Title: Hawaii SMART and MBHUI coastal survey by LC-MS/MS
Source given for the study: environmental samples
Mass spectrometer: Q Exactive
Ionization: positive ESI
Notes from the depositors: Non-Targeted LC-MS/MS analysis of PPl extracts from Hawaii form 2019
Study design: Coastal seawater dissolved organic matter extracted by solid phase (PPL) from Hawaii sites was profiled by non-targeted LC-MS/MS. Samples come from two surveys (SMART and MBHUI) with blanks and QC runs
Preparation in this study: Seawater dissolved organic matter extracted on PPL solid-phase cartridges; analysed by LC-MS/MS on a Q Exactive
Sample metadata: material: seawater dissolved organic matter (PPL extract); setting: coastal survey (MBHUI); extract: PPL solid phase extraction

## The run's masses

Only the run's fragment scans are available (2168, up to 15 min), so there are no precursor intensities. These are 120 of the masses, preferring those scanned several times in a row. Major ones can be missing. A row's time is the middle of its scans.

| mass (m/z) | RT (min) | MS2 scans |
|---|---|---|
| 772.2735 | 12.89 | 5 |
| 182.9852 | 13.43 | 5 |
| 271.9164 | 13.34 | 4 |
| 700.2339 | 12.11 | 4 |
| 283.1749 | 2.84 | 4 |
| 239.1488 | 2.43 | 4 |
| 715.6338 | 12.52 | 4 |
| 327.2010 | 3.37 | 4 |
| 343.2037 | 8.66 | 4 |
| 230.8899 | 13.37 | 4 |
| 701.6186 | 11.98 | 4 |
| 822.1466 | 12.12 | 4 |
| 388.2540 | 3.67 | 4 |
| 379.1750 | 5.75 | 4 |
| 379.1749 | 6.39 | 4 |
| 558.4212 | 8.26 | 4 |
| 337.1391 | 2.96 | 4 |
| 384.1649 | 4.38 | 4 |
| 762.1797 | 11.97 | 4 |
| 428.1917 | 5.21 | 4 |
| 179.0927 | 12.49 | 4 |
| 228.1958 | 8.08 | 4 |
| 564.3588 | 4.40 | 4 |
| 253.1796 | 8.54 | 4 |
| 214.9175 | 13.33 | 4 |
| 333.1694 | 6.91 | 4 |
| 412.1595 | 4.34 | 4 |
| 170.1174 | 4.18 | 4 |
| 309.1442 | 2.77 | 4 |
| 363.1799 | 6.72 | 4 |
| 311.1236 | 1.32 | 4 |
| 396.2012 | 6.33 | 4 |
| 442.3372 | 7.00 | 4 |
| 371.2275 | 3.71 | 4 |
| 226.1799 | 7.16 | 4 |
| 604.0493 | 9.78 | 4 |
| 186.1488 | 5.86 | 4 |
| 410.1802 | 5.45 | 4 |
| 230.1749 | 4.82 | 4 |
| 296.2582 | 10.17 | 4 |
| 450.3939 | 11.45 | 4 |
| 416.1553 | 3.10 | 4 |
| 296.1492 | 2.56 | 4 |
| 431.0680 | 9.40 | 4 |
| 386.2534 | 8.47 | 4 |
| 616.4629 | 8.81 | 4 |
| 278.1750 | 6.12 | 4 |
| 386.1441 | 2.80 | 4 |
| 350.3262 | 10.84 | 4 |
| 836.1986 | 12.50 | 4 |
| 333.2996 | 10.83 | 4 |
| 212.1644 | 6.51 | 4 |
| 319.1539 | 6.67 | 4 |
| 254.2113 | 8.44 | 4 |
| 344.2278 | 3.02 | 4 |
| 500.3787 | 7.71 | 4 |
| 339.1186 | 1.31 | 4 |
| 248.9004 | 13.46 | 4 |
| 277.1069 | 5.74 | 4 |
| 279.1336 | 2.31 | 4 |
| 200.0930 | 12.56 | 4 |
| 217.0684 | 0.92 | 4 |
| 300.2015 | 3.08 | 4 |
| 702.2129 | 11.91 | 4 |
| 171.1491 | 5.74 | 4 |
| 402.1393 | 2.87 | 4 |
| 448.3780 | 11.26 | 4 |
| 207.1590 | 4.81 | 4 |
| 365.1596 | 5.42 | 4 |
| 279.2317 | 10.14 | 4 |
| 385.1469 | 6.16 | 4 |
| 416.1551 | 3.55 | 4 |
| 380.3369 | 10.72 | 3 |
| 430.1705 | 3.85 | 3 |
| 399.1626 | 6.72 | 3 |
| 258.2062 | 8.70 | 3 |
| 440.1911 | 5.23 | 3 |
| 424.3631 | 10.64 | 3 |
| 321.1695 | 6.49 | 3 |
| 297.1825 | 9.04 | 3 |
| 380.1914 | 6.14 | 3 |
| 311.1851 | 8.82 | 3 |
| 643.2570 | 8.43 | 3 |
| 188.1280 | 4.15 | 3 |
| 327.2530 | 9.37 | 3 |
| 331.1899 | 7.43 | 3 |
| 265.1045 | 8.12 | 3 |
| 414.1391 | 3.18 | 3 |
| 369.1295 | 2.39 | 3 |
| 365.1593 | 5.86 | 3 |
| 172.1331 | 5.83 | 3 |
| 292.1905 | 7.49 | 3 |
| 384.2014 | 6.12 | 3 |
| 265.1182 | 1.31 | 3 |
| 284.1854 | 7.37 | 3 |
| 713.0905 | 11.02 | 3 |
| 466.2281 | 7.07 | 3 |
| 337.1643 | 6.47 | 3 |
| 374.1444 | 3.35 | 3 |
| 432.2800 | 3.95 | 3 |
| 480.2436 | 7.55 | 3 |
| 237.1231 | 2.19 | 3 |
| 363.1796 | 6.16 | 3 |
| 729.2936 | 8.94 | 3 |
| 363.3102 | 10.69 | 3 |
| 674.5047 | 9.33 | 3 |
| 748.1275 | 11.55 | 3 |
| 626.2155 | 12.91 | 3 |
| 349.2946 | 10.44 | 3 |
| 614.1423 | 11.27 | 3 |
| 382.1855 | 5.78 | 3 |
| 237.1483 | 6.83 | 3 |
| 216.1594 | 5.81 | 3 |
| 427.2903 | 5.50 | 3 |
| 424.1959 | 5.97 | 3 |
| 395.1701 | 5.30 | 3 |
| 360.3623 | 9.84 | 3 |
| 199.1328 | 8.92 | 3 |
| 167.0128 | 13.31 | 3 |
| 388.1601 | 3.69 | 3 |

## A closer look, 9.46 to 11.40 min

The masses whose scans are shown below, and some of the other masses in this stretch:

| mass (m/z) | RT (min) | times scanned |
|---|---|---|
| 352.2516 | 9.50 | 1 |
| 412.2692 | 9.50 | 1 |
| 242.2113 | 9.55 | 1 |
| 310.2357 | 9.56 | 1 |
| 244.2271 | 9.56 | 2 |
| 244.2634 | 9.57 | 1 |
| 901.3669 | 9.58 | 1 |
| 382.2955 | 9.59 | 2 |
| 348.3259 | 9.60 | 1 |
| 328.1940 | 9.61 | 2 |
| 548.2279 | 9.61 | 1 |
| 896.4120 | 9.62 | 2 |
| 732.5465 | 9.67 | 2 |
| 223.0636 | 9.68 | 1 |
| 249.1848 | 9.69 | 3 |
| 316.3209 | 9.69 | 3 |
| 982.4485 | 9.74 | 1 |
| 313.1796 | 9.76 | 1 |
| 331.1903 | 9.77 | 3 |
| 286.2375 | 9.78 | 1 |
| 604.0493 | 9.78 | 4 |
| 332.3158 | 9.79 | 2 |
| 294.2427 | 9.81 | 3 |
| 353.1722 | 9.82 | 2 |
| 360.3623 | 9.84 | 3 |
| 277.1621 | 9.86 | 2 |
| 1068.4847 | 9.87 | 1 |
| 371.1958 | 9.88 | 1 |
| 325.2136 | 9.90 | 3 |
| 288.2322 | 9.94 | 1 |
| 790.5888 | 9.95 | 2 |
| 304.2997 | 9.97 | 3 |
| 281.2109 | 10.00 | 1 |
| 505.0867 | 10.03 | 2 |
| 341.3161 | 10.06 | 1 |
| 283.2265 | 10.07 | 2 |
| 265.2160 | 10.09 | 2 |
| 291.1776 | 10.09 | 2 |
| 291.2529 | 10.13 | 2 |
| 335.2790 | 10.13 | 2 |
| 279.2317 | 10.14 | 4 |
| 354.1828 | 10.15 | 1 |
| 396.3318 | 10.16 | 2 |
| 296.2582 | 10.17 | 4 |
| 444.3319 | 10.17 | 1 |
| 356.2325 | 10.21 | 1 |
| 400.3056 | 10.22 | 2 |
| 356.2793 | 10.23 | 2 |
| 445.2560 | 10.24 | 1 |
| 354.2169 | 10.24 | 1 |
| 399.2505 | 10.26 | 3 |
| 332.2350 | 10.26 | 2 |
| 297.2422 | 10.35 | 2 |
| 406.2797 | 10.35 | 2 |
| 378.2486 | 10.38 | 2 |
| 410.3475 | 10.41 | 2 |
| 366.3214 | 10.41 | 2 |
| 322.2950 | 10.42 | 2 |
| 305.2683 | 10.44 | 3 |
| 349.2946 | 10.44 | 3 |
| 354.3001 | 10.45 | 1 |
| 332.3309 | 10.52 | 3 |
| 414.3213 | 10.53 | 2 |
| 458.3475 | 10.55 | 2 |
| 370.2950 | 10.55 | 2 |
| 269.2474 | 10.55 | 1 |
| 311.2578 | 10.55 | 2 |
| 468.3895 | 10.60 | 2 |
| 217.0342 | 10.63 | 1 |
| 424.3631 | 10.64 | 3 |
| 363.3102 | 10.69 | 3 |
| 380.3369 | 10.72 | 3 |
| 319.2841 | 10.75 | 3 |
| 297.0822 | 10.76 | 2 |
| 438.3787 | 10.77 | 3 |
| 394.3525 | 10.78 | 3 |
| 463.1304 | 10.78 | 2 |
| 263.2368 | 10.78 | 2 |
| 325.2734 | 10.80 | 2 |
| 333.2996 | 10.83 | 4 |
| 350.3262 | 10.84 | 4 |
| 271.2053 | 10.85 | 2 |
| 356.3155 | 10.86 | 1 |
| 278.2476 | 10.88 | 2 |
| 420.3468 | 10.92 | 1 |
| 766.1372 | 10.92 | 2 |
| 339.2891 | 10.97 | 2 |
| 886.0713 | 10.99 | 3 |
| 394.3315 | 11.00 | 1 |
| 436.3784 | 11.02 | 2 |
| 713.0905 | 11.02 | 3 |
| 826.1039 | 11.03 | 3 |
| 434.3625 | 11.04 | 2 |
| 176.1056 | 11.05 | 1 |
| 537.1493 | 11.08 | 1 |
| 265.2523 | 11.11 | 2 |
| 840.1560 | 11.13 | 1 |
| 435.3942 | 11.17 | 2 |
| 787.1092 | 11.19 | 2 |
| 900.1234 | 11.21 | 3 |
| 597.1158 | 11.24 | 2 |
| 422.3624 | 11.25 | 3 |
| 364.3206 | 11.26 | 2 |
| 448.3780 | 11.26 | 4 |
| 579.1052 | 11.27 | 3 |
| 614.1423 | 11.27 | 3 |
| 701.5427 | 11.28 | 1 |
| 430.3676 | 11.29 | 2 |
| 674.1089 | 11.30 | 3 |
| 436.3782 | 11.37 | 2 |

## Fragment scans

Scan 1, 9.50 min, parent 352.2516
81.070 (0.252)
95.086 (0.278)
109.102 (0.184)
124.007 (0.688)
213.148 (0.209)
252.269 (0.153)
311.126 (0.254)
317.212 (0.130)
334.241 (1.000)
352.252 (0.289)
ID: Ion C17H38NO4S+, likely [M+H]+ of C17H37NO4S; structure open. (p = 0.93). Likely class: Organic sulfonic acids and derivatives.
Peaks:
  352.252 C17H38NO4S+ precursor
  334.241 C17H36NO3S+ loss of H2O
  252.269 C17H34N+
  124.007 C2H6NO3S+
  109.102 C8H13+
  95.086 C7H11+
  81.070 C6H9+

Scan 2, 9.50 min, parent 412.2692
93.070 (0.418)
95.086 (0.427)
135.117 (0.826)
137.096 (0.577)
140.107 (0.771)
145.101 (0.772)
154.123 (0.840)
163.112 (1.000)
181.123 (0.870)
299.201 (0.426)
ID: Ion formula C22H38NO6+; adduct and structure open. (p = 1.00).
Peaks:
  299.201 C20H27O2+
  181.123 C11H17O2+
  163.112 C11H15O+
  154.123 C9H16NO+
  145.101 C11H13+
  137.096 C9H13O+
  135.117 C10H15+
  95.086 C7H11+
  93.070 C7H9+

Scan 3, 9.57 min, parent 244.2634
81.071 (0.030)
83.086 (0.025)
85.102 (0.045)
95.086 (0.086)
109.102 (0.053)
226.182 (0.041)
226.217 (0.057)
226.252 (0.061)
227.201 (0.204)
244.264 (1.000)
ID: Ion formula probably C15H34NO+.

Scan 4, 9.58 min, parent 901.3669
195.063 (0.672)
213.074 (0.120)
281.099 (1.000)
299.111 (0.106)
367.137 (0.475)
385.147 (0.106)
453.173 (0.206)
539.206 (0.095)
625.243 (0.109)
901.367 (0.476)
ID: Likely CC(O)CC(=O)OC(C)CC(=O)OC(C)CC(=O)OC(C)CC(=O)OC(C)CC(=O)OC(C)CC(=O)OC(C)CC(=O)OC(C)CC(=O)OC(C)CC(=O)OC(C)CC(=O)O (C40H62O21, [M+Na]+). (p = 0.76).
Ranked candidates for C40H62O21 [M+Na]+:
  CC(O)CC(=O)OC(C)CC(=O)OC(C)CC(=O)OC(C)CC(=O)OC(C)CC(=O)OC(C)CC(=O)OC(C)CC(=O)OC(C)CC(=O)OC(C)CC(=O)OC(C)CC(=O)O: 0.76
  something else: 0.24
Peaks:
  901.367 C40H62NaO21+ precursor
  453.173 C20H30NaO10+
  385.147 C16H26NaO9+
  367.137 C16H24NaO8+
  299.111 C12H20NaO7+
  281.099 C12H18NaO6+
  213.074 C8H14NaO5+
  195.063 C8H12NaO4+

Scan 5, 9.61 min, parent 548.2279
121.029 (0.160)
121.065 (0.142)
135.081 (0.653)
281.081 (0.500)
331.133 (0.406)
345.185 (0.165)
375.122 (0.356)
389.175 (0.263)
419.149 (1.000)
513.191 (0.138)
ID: Ion C31H34NO8+, likely [M+NH4]+ of C31H30O8; structure open. (p = 0.82).
Peaks:
  513.191 C31H29O7+ loss of H2O + NH3
  419.149 C25H23O6+ loss of C6H11NO2
  389.175 C25H25O4+ loss of C6H9NO4
  331.133 C22H19O3+
  281.081 C17H13O4+
  135.081 C9H11O+
  121.065 C8H9O+
  121.029 C7H5O2+

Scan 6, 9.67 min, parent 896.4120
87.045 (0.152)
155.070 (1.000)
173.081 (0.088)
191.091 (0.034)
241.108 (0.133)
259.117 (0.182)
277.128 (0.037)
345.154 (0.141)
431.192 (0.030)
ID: Comes out with scan 4, and the two masses fit one molecule, C40H62O21, as [M+Na]+ there and [M+NH4]+ here. Likely CC(O)CC(=O)OC(C)CC(=O)OC(C)CC(=O)OC(C)CC(=O)OC(C)CC(=O)OC(C)CC(=O)OC(C)CC(=O)OC(C)CC(=O)OC(C)CC(=O)OC(C)CC(=O)O (C40H62O21, [M+NH4]+). (p = 0.71). Likely class: Carboxylic acids and derivatives.
Ranked candidates for C40H62O21 [M+NH4]+:
  CC(O)CC(=O)OC(C)CC(=O)OC(C)CC(=O)OC(C)CC(=O)OC(C)CC(=O)OC(C)CC(=O)OC(C)CC(=O)OC(C)CC(=O)OC(C)CC(=O)OC(C)CC(=O)O: 0.71
  something else: 0.29
Peaks:
  241.108 C12H17O5+
  173.081 C8H13O4+
  155.070 C8H11O3+
  87.045 C4H7O2+

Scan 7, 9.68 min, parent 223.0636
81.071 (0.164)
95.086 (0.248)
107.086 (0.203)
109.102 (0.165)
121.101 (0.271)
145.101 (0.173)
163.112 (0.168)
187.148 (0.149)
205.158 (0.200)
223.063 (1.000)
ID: Low-mass fragments fit 107.086 C8H11+, 95.086 C7H11+, 81.071 C6H9+.

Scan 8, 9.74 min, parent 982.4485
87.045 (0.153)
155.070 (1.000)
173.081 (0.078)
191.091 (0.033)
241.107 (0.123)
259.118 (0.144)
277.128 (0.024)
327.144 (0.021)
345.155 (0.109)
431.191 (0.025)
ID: Ion C44H72NO23+, likely [M+NH4]+ of C44H68O23; structure open. (p = 0.87).
Ranked candidates for C44H68O23 [M+NH4]+:
  CC(O)CC(=O)OC(C)CC(=O)OC(C)CC(=O)OC(C)CC(=O)OC(C)CC(=O)OC(C)CC(=O)OC(C)CC(=O)OC(C)CC(=O)OC(C)CC(=O)OC(C)CC(=O)OC(C)CC(=O)O (in silico): 0.20
  something else: 0.80
Peaks:
  345.155 C16H25O8+
  259.118 C12H19O6+
  241.107 C12H17O5+
  173.081 C8H13O4+
  155.070 C8H11O3+
  87.045 C4H7O2+

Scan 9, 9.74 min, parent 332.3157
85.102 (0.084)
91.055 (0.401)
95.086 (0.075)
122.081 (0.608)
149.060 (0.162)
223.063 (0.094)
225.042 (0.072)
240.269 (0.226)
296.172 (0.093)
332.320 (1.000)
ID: Tentative formulas, best first: C19H42NO3+, score 0.80. If C19H42NO3+: assigned product ions: 240.269 C16H34N+, 122.081 C4H12NO3+, 95.086 C7H11+, 91.055 C7H7+, 85.102 C6H13+.

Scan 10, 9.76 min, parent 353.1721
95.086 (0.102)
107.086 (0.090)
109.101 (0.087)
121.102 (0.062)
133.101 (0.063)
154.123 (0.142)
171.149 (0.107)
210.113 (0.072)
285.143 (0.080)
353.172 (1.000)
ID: Ion formula probably C20H26NaO4+. (p = 0.58).
Peaks:
  353.172 C20H26NaO4+ precursor
  133.101 C10H13+
  121.102 C9H13+
  109.101 C8H13+
  107.086 C8H11+
  95.086 C7H11+

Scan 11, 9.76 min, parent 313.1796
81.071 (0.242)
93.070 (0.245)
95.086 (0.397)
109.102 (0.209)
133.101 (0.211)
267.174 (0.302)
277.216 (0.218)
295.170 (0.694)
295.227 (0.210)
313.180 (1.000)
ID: Ion formula C20H25O3+; adduct and structure open. (p = 1.00).
Peaks:
  313.180 C20H25O3+ precursor
  295.170 C20H23O2+ loss of H2O
  133.101 C10H13+ loss of C10H12O3
  109.102 C8H13+
  95.086 C7H11+
  93.070 C7H9+
  81.071 C6H9+

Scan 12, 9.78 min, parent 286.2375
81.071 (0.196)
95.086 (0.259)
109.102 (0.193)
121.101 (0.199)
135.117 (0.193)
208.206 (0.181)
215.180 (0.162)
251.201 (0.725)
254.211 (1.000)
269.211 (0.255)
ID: Ion formula C16H32NO3+; adduct and structure open. (p = 1.00).
Peaks:
  269.211 C16H29O3+ loss of NH3
  254.211 C15H28NO2+ loss of CH4O
  251.201 C16H27O2+ loss of H2O + NH3
  215.180 C16H23+
  208.206 C14H26N+ loss of C2H6O3
  135.117 C10H15+
  121.101 C9H13+
  109.102 C8H13+ loss of C8H19NO3
  95.086 C7H11+ loss of C9H21NO3
  81.071 C6H9+

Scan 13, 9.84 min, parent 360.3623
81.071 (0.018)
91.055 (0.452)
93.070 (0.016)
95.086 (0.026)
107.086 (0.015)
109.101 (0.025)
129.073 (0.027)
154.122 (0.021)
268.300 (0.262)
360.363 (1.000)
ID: Cetalkonium, CCCCCCCCCCCCCCCC[N+](C)(C)Cc1ccccc1 or a close isomer (C25H46N, [M]+). (p = 0.92).
Peaks:
  360.363 C25H46N+ precursor
  268.300 C18H38N+ loss of C7H8
  109.101 C8H13+
  95.086 C7H11+
  91.055 C7H7+
  81.071 C6H9+

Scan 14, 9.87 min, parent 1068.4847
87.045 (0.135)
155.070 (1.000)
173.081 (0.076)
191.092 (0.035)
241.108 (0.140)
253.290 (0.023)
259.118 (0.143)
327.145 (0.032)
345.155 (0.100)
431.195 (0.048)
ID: Ion C48H78NO25+, likely [M+NH4]+ of C48H74O25; structure open. (p = 0.90). Likely class: Carboxylic acids and derivatives.
Ranked candidates for C48H74O25 [M+NH4]+:
  CC(O)CC(=O)OC(C)CC(=O)OC(C)CC(=O)OC(C)CC(=O)OC(C)CC(=O)OC(C)CC(=O)OC(C)CC(=O)OC(C)CC(=O)OC(C)CC(=O)OC(C)CC(=O)OC(C)CC(=O)OC(C)CC(=O)O (in silico): 0.21
  something else: 0.79
Peaks:
  345.155 C16H25O8+
  259.118 C12H19O6+
  241.108 C12H17O5+
  173.081 C8H13O4+
  155.070 C8H11O3+
  87.045 C4H7O2+

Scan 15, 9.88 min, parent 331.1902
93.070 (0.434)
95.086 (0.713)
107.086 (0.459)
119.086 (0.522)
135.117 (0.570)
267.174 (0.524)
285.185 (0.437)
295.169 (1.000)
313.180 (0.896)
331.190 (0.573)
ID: Level 3: related to the [M+H-H2O]+ ion of Gitoxigenin, CC12CCC(O)CC1CCC1C2CCC2(C)C(C3=CC(=O)OC3)C(O)CC12O, with -C3H6 (-42.0470 Da). Ion formula C20H27O4+. The scaffold is a hypothesis.
Peaks:
  331.190 C20H27O4+ precursor
  313.180 C20H25O3+ loss of H2O
  295.169 C20H23O2+ loss of 2 H2O
  267.174 C19H23O+ loss of CH2O2 + H2O
  135.117 C10H15+ loss of C10H12O4
  119.086 C9H11+
  107.086 C8H11+
  95.086 C7H11+
  93.070 C7H9+

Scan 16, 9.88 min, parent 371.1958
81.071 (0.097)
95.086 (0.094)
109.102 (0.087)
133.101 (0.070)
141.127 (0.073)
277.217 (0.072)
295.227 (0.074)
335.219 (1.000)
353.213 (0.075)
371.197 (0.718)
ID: Low-mass fragments fit 109.102 C8H13+, 95.086 C7H11+, 81.071 C6H9+.

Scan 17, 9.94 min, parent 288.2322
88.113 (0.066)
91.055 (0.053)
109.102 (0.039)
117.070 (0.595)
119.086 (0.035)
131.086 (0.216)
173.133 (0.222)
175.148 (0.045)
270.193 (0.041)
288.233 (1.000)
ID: Ion formula C19H30NO+; adduct and structure open. (p = 1.00).
Peaks:
  288.233 C19H30NO+ precursor
  175.148 C13H19+ loss of C6H11NO
  173.133 C13H17+ loss of C6H13NO
  131.086 C10H11+ loss of C9H19NO
  119.086 C9H11+ loss of C10H19NO
  117.070 C9H9+ loss of C10H21NO
  109.102 C8H13+ loss of C11H17NO
  91.055 C7H7+ loss of C12H23NO
  88.113 C5H14N+

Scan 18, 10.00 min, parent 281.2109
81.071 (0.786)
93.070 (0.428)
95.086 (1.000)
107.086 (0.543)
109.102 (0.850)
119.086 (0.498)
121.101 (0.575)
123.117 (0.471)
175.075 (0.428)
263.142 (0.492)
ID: Ion formula C17H29O3+; adduct and structure open. (p = 0.96).
Peaks:
  123.117 C9H15+ loss of C8H14O3
  121.101 C9H13+ loss of C8H16O3
  119.086 C9H11+ loss of C8H18O3
  109.102 C8H13+ loss of C9H16O3
  107.086 C8H11+ loss of C9H18O3
  95.086 C7H11+ loss of C10H18O3
  93.070 C7H9+ loss of C10H20O3
  81.071 C6H9+

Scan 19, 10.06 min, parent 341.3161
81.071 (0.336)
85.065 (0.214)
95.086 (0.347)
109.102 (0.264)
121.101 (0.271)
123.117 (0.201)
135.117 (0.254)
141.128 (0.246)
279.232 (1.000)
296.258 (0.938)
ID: Losses from the precursor: C2H7N to 296.258. Tentative formulas, best first: C20H41N2O2+, score 0.55. The first would be C20H40N2O2 as [M+H]+. If C20H41N2O2+: fragment formulas: 296.258 C18H34NO2+, 141.128 C9H17O+, 135.117 C10H15+, 123.117 C9H15+, 121.101 C9H13+, 109.102 C8H13+, 95.086 C7H11+, 85.065 C5H9O+, 81.071 C6H9+.

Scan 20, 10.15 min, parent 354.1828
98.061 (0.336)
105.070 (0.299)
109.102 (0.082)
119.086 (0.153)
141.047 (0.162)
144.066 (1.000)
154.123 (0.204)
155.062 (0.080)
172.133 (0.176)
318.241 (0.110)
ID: Tentatively Makalikone ester, C=C(CC=CC=CCl)CC(OC(=O)C1CCC(=O)N1C)C(C)(C)C or a related isomer (C19H28ClNO3, [M+H]+). (p = 0.52).
Ranked candidates for C19H28ClNO3 [M+H]+:
  Makalikone ester, C=C(CC=CC=CCl)CC(OC(=O)C1CCC(=O)N1C)C(C)(C)C: 0.28
  something else: 0.72
Peaks:
  172.133 C9H18NO2+ loss of C10H11ClO
  155.062 C9H12Cl+ loss of C10H17NO3
  154.123 C9H16NO+
  144.066 C6H10NO3+
  141.047 C8H10Cl+
  119.086 C9H11+
  109.102 C8H13+
  105.070 C8H9+
  98.061 C5H8NO+

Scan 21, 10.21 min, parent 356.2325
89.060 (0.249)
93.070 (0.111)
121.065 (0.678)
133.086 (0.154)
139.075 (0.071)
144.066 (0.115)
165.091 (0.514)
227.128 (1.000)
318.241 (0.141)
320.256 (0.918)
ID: Losses from the precursor: HCl to 320.256. Low-mass fragments fit 144.066 C6H10NO3+, 133.086 C6H13O3+, 121.065 C8H9O+, 93.070 C7H9+, 89.060 C4H9O2+.

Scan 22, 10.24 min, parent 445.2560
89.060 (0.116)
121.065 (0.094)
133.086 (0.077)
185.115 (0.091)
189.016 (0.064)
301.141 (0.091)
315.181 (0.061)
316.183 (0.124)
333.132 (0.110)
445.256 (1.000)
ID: Ion C24H38NaO6+, likely [M+Na]+ of C24H38O6; structure open. (p = 0.75).
Peaks:
  445.256 C24H38NaO6+ precursor
  333.132 C16H22NaO6+ loss of C8H16
  315.181 C16H27O6+ loss of C8H11Na
  301.141 C16H22NaO4+ loss of C8H16O2
  189.016 C8H6NaO4+
  185.115 C8H18NaO3+
  121.065 C8H9O+

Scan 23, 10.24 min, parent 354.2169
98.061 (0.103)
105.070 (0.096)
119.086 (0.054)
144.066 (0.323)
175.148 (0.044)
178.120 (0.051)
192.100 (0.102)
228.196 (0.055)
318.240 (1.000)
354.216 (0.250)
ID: Losses from the precursor: HCl to 318.240. Low-mass fragments fit 144.066 C6H10NO3+, 119.086 C9H11+, 105.070 C8H9+, 98.061 C5H8NO+.

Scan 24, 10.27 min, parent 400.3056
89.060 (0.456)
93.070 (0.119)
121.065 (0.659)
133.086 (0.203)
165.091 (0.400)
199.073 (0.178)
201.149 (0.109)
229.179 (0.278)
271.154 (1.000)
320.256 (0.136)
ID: Ion formula C22H42NO5+; adduct and structure open. (p = 1.00).
Peaks:
  271.154 C14H23O5+ loss of C8H19N
  201.149 C11H21O3+ loss of C11H21NO2
  165.091 C10H13O2+
  121.065 C8H9O+
  93.070 C7H9+

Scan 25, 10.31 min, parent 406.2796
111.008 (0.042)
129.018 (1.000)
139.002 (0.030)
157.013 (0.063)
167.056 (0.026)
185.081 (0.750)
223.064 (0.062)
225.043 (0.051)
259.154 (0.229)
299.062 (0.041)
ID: Ion C20H40NO7+, likely [M+NH4]+ of C20H36O7; structure open. (p = 0.99). Likely class: Carboxylic acids and derivatives.
Ranked candidates for C20H36O7 [M+NH4]+:
  CCCCCCOC(=O)C(O)(CC(=O)OCCCC)CC(=O)OCCCC: 0.28
  CCCCCCOC(=O)CC(O)(CC(=O)OCCCC)C(=O)OCCCC (in silico): 0.15
  tributyl 2-ethoxypropane-1,2,3-tricarboxylate, CCCCOC(=O)CC(CC(=O)OCCCC)(OCC)C(=O)OCCCC: 0.04
  something else: 0.53
Peaks:
  259.154 C13H23O5+ loss of C7H17NO2
  185.081 C9H13O4+
  157.013 C6H5O5+
  129.018 C5H5O4+
  111.008 C5H3O3+

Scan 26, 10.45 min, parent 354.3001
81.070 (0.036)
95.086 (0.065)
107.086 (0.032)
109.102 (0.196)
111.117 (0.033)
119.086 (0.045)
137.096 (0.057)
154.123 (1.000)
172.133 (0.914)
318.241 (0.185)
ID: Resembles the [M+H]+ spectrum of GABA-C12:0 (CCCCCCCCCCCC(=O)NCCCC(=O)O, m/z 286.2377); the precursor differs by +C5H8. Ion C21H40NO3+, neutral C21H39NO3. Treat the relationship as a lead only.
Peaks:
  172.133 C9H18NO2+ loss of C12H22O
  154.123 C9H16NO+
  137.096 C9H13O+
  109.102 C8H13+
  95.086 C7H11+
  81.070 C6H9+

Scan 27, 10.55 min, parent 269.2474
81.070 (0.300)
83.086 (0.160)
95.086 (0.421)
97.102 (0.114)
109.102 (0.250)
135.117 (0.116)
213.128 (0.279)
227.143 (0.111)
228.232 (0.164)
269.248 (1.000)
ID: Ion formula C17H33O2+; adduct and structure open. (p = 1.00).
Peaks:
  269.248 C17H33O2+ precursor
  135.117 C10H15+
  109.102 C8H13+ loss of C9H20O2
  97.102 C7H13+ loss of C10H20O2
  95.086 C7H11+ loss of C10H22O2
  83.086 C6H11+ loss of C11H22O2
  81.070 C6H9+ loss of C11H24O2

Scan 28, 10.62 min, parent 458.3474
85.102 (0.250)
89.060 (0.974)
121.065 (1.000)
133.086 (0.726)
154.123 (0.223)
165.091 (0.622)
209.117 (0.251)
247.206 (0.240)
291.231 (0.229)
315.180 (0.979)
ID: Ion formula C25H48NO6+; adduct and structure open. (p = 1.00). Likely class: Benzene and substituted derivatives.
Peaks:
  315.180 C16H27O6+ loss of C9H21N
  247.206 C17H27O+
  209.117 C12H17O3+
  165.091 C10H13O2+
  154.123 C9H16NO+
  121.065 C8H9O+
  85.102 C6H13+

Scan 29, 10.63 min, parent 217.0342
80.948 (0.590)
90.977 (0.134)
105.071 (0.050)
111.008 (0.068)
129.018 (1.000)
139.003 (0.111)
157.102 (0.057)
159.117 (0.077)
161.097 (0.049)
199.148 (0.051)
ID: Ion C8H9O7+, likely [M+H]+ of C8H8O7; structure open. (p = 0.78).
Peaks:
  129.018 C5H5O4+ loss of C3H4O3
  111.008 C5H3O3+ loss of C3H6O4

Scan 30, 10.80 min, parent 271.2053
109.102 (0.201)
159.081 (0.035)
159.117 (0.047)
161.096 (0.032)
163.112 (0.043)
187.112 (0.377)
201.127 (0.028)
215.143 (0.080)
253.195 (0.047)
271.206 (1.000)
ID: Ion formula C19H27O+; adduct and structure open. (p = 1.00).
Peaks:
  271.206 C19H27O+ precursor
  253.195 C19H25+ loss of H2O
  215.143 C15H19O+ loss of C4H8
  201.127 C14H17O+ loss of C5H10
  187.112 C13H15O+ loss of C6H12
  163.112 C11H15O+ loss of C8H12
  161.096 C11H13O+ loss of C8H14
  159.117 C12H15+ loss of C7H12O
  159.081 C11H11O+ loss of C8H16
  109.102 C8H13+ loss of C11H14O

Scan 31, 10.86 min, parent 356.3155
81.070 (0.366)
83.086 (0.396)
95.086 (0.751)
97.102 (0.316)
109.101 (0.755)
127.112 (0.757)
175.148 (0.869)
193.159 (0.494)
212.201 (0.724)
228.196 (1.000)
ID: Ion formula C21H42NO3+; adduct and structure open. (p = 0.94).
Peaks:
  228.196 C13H26NO2+ loss of C8H16O
  212.201 C13H26NO+ loss of C8H16O2
  193.159 C13H21O+
  175.148 C13H19+
  127.112 C8H15O+
  109.101 C8H13+
  97.102 C7H13+
  95.086 C7H11+
  83.086 C6H11+
  81.070 C6H9+

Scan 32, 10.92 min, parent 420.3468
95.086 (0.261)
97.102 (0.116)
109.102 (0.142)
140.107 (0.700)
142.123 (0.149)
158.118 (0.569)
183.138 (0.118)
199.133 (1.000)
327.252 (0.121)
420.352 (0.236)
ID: Ion C26H46NO3+, likely [M+H]+ of C26H45NO3; structure open. (p = 0.87).
Peaks:
  420.352 C26H46NO3+ precursor
  199.133 C11H19O3+
  183.138 C11H19O2+
  158.118 C8H16NO2+
  142.123 C8H16NO+
  140.107 C8H14NO+
  109.102 C8H13+
  97.102 C7H13+
  95.086 C7H11+

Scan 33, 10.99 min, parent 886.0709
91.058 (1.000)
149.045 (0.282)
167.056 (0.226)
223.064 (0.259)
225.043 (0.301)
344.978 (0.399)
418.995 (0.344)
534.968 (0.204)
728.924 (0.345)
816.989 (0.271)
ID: Low-mass fragments fit 149.045 C5H9O5+.

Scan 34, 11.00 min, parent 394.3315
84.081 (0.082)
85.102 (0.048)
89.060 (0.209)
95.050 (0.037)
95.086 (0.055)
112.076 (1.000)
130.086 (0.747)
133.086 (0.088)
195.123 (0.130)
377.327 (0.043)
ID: Ion C24H44NO3+, likely [M+H]+ of C24H43NO3; structure open. (p = 0.85).
Peaks:
  130.086 C6H12NO2+
  112.076 C6H10NO+
  95.086 C7H11+
  85.102 C6H13+
  84.081 C5H10N+

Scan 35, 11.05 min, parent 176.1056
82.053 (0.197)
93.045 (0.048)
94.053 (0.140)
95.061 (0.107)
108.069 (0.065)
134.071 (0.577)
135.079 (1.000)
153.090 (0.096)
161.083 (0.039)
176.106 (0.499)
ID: Low-mass fragments fit 134.071 C7H8N3+.

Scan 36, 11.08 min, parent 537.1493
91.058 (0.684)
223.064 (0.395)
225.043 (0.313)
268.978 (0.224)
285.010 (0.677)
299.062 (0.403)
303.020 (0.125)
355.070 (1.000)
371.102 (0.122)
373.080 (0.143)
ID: Reads as siloxane background ion. (p = 0.95)

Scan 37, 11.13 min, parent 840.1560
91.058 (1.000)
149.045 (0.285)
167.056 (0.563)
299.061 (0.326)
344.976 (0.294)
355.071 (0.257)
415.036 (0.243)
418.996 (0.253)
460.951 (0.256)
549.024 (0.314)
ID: Reads as siloxane background ion. (p = 0.95)

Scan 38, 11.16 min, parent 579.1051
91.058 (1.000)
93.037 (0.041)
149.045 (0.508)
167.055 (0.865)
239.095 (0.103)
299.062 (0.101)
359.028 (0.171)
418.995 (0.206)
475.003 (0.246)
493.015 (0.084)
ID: Reads as siloxane background ion. (p = 0.95)

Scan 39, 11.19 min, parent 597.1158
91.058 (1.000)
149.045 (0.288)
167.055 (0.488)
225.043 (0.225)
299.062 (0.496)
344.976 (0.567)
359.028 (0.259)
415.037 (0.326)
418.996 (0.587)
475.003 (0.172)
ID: Reads as siloxane background ion. (p = 0.95)

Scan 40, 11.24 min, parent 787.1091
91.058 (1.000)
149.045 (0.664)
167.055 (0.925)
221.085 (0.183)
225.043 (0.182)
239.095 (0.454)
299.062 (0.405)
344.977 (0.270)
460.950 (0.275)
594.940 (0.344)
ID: Reads as siloxane background ion. (p = 0.95)

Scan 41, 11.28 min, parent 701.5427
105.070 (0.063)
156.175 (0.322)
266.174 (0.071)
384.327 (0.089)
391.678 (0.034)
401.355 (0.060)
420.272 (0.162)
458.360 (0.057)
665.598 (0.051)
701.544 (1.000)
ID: Low-mass fragments fit 156.175 C10H22N+, 105.070 C8H9+.

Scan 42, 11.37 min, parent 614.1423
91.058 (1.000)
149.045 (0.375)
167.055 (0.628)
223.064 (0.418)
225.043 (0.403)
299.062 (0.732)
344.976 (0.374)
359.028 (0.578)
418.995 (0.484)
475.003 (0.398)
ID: Reads as siloxane background ion. (p = 0.95)

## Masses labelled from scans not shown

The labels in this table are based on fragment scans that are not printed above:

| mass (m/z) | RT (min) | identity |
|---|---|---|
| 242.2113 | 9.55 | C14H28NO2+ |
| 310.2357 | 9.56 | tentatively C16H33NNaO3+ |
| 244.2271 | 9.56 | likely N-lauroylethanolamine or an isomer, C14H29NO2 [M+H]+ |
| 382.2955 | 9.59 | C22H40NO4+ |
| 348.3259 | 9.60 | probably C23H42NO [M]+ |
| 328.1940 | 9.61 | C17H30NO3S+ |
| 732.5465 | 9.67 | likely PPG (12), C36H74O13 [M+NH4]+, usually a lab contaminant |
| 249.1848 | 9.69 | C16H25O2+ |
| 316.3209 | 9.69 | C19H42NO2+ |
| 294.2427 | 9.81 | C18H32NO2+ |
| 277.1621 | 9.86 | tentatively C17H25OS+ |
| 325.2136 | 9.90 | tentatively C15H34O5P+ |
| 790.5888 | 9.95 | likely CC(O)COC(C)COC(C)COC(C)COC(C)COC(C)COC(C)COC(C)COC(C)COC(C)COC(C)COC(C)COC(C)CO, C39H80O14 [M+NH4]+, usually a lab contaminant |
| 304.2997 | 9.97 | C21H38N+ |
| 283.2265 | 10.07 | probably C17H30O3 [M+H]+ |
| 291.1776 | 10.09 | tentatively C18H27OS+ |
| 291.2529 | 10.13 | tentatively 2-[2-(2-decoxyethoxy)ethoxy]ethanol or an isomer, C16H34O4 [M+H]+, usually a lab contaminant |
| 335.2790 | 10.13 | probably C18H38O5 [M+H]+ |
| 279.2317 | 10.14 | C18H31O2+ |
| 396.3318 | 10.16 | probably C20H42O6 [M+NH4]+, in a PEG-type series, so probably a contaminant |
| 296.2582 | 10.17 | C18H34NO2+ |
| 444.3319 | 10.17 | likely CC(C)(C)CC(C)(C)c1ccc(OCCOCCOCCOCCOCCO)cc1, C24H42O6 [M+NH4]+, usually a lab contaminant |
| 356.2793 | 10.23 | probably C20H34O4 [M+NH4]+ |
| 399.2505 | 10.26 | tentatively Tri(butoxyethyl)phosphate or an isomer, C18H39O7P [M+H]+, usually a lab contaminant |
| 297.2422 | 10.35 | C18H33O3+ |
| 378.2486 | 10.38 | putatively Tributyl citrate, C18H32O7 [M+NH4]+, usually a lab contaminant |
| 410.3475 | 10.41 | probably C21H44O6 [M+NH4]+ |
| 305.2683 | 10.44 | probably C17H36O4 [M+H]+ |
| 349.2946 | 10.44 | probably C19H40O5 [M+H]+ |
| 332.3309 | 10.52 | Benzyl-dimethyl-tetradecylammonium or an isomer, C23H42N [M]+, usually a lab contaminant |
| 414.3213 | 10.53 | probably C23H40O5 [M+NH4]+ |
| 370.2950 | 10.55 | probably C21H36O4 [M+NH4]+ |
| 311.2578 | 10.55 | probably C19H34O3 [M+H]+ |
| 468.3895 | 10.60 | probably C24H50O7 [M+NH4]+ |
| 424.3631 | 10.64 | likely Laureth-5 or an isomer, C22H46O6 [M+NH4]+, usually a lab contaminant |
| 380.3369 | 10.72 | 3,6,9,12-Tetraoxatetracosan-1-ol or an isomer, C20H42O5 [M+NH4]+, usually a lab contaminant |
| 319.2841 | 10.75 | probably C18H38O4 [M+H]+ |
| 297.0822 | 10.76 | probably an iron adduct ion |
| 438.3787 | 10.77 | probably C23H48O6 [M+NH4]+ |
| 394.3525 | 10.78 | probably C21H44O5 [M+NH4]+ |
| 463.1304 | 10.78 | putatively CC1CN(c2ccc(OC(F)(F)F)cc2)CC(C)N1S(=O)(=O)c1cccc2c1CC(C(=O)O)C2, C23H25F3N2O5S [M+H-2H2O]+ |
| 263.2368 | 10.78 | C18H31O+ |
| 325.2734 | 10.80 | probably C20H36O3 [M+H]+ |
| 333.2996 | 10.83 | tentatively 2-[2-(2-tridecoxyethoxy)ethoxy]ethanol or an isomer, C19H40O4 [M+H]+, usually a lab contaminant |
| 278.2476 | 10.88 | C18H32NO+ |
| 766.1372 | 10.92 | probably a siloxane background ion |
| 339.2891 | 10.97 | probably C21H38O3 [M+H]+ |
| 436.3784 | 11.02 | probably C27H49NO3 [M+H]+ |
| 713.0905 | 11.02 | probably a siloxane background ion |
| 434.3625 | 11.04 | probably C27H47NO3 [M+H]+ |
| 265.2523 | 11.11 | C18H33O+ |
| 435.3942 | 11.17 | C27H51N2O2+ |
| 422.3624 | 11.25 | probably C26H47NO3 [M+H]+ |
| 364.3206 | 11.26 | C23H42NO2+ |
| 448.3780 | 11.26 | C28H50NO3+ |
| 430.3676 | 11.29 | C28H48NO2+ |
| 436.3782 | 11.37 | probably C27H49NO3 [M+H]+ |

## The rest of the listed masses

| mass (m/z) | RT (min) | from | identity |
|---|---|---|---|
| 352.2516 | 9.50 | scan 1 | probably C17H37NO4S [M+H]+ |
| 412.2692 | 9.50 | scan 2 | C22H38NO6+ |
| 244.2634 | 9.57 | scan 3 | tentatively C15H34NO+ |
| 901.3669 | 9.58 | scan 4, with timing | probably [M+Na]+ of the molecule that gives 896.4120 (C40H62O21) |
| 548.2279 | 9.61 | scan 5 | probably C31H30O8 [M+NH4]+ |
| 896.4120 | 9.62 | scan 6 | likely CC(O)CC(=O)OC(C)CC(=O)OC(C)CC(=O)OC(C)CC(=O)OC(C)CC(=O)OC(C)CC(=O)OC(C)CC(=O)OC(C)CC(=O)OC(C)CC(=O)OC(C)CC(=O)O, C40H62O21 [M+NH4]+ |
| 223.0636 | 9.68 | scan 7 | not assigned |
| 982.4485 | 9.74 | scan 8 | probably C44H68O23 [M+NH4]+ |
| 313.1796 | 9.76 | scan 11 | C20H25O3+ |
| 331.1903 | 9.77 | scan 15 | C20H27O4+ |
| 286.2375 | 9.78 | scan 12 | C16H32NO3+ |
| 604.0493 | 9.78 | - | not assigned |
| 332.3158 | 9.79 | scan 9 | not assigned |
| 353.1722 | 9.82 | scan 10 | tentatively C20H26NaO4+ |
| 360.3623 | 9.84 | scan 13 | Cetalkonium or an isomer, C25H46N [M]+, usually a lab contaminant |
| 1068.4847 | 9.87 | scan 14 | probably C48H74O25 [M+NH4]+ |
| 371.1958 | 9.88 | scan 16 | not assigned |
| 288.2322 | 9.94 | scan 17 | C19H30NO+ |
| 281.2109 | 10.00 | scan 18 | C17H29O3+ |
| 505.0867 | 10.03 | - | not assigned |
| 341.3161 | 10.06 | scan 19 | not assigned |
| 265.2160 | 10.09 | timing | probably [M+H-H2O]+ of the molecule that gives 283.2265 (C17H30O3) |
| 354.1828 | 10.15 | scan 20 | tentatively Makalikone ester or an isomer, C19H28ClNO3 [M+H]+ |
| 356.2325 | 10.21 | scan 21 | not assigned |
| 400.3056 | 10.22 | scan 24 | C22H42NO5+ |
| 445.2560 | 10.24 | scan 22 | probably C24H38O6 [M+Na]+ |
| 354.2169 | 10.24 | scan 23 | not assigned |
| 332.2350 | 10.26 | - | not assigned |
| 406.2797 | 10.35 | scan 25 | probably C20H36O7 [M+NH4]+ |
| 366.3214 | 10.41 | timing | probably [M+NH4]+ of the molecule that gives 349.2946 (C19H40O5) |
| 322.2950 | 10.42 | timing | probably [M+NH4]+ of the molecule that gives 305.2683 (C17H36O4) |
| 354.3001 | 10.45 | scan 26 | probably C21H39NO3 [M+H]+ |
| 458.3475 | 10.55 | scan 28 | C25H48NO6+ |
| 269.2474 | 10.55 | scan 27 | C17H33O2+ |
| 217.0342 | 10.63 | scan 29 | probably C8H8O7 [M+H]+ |
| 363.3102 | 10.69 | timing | probably [M+H]+ of the molecule that gives 380.3369 (3,6,9,12-Tetraoxatetracosan-1-ol or an isomer), usually a lab contaminant |
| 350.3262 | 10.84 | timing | probably [M+NH4]+ of the molecule that gives 333.2996 (tentatively 2-[2-(2-tridecoxyethoxy)ethoxy]ethanol or an isomer), usually a lab contaminant |
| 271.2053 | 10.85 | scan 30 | C19H27O+ |
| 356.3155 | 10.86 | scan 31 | C21H42NO3+ |
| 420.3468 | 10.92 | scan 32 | probably C26H45NO3 [M+H]+ |
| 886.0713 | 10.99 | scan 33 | not assigned |
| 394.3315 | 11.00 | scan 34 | probably C24H43NO3 [M+H]+ |
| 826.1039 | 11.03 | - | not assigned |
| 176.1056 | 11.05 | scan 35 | not assigned |
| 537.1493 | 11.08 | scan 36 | probably a siloxane background ion |
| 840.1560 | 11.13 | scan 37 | probably a siloxane background ion |
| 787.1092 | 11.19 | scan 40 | probably a siloxane background ion |
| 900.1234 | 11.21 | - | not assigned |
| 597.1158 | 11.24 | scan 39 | probably a siloxane background ion |
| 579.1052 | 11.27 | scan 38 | probably a siloxane background ion |
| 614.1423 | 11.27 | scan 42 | probably a siloxane background ion |
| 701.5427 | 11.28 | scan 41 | not assigned |
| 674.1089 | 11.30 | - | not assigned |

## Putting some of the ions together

- At 9.62 min, 2 masses probably come from one molecule, likely CC(O)CC(=O)OC(C)CC(=O)OC(C)CC(=O)OC(C)CC(=O)OC(C)CC(=O)OC(C)CC(=O)OC(C)CC(=O)OC(C)CC(=O)OC(C)CC(=O)OC(C)CC(=O)O (C40H62O21): 896.4120 [M+NH4]+ and 901.3669 [M+Na]+.
- At 10.07 min, 2 masses probably come from one molecule, C17H30O3: 283.2265 [M+H]+ and 265.2160 [M+H-H2O]+.
- At 10.44 min, 2 masses probably come from one molecule, C17H36O4: 305.2683 [M+H]+ and 322.2950 [M+NH4]+.
- At 10.44 min, 2 masses probably come from one molecule, C19H40O5: 349.2946 [M+H]+ and 366.3214 [M+NH4]+.
- At 10.72 min, 2 masses probably come from one molecule, 3,6,9,12-Tetraoxatetracosan-1-ol or an isomer (C20H42O5), usually a lab contaminant: 380.3369 [M+NH4]+ and 363.3102 [M+H]+.
- At 10.83 min, 2 masses probably come from one molecule, tentatively 2-[2-(2-tridecoxyethoxy)ethoxy]ethanol or an isomer (C19H40O4), usually a lab contaminant: 333.2996 [M+H]+ and 350.3262 [M+NH4]+.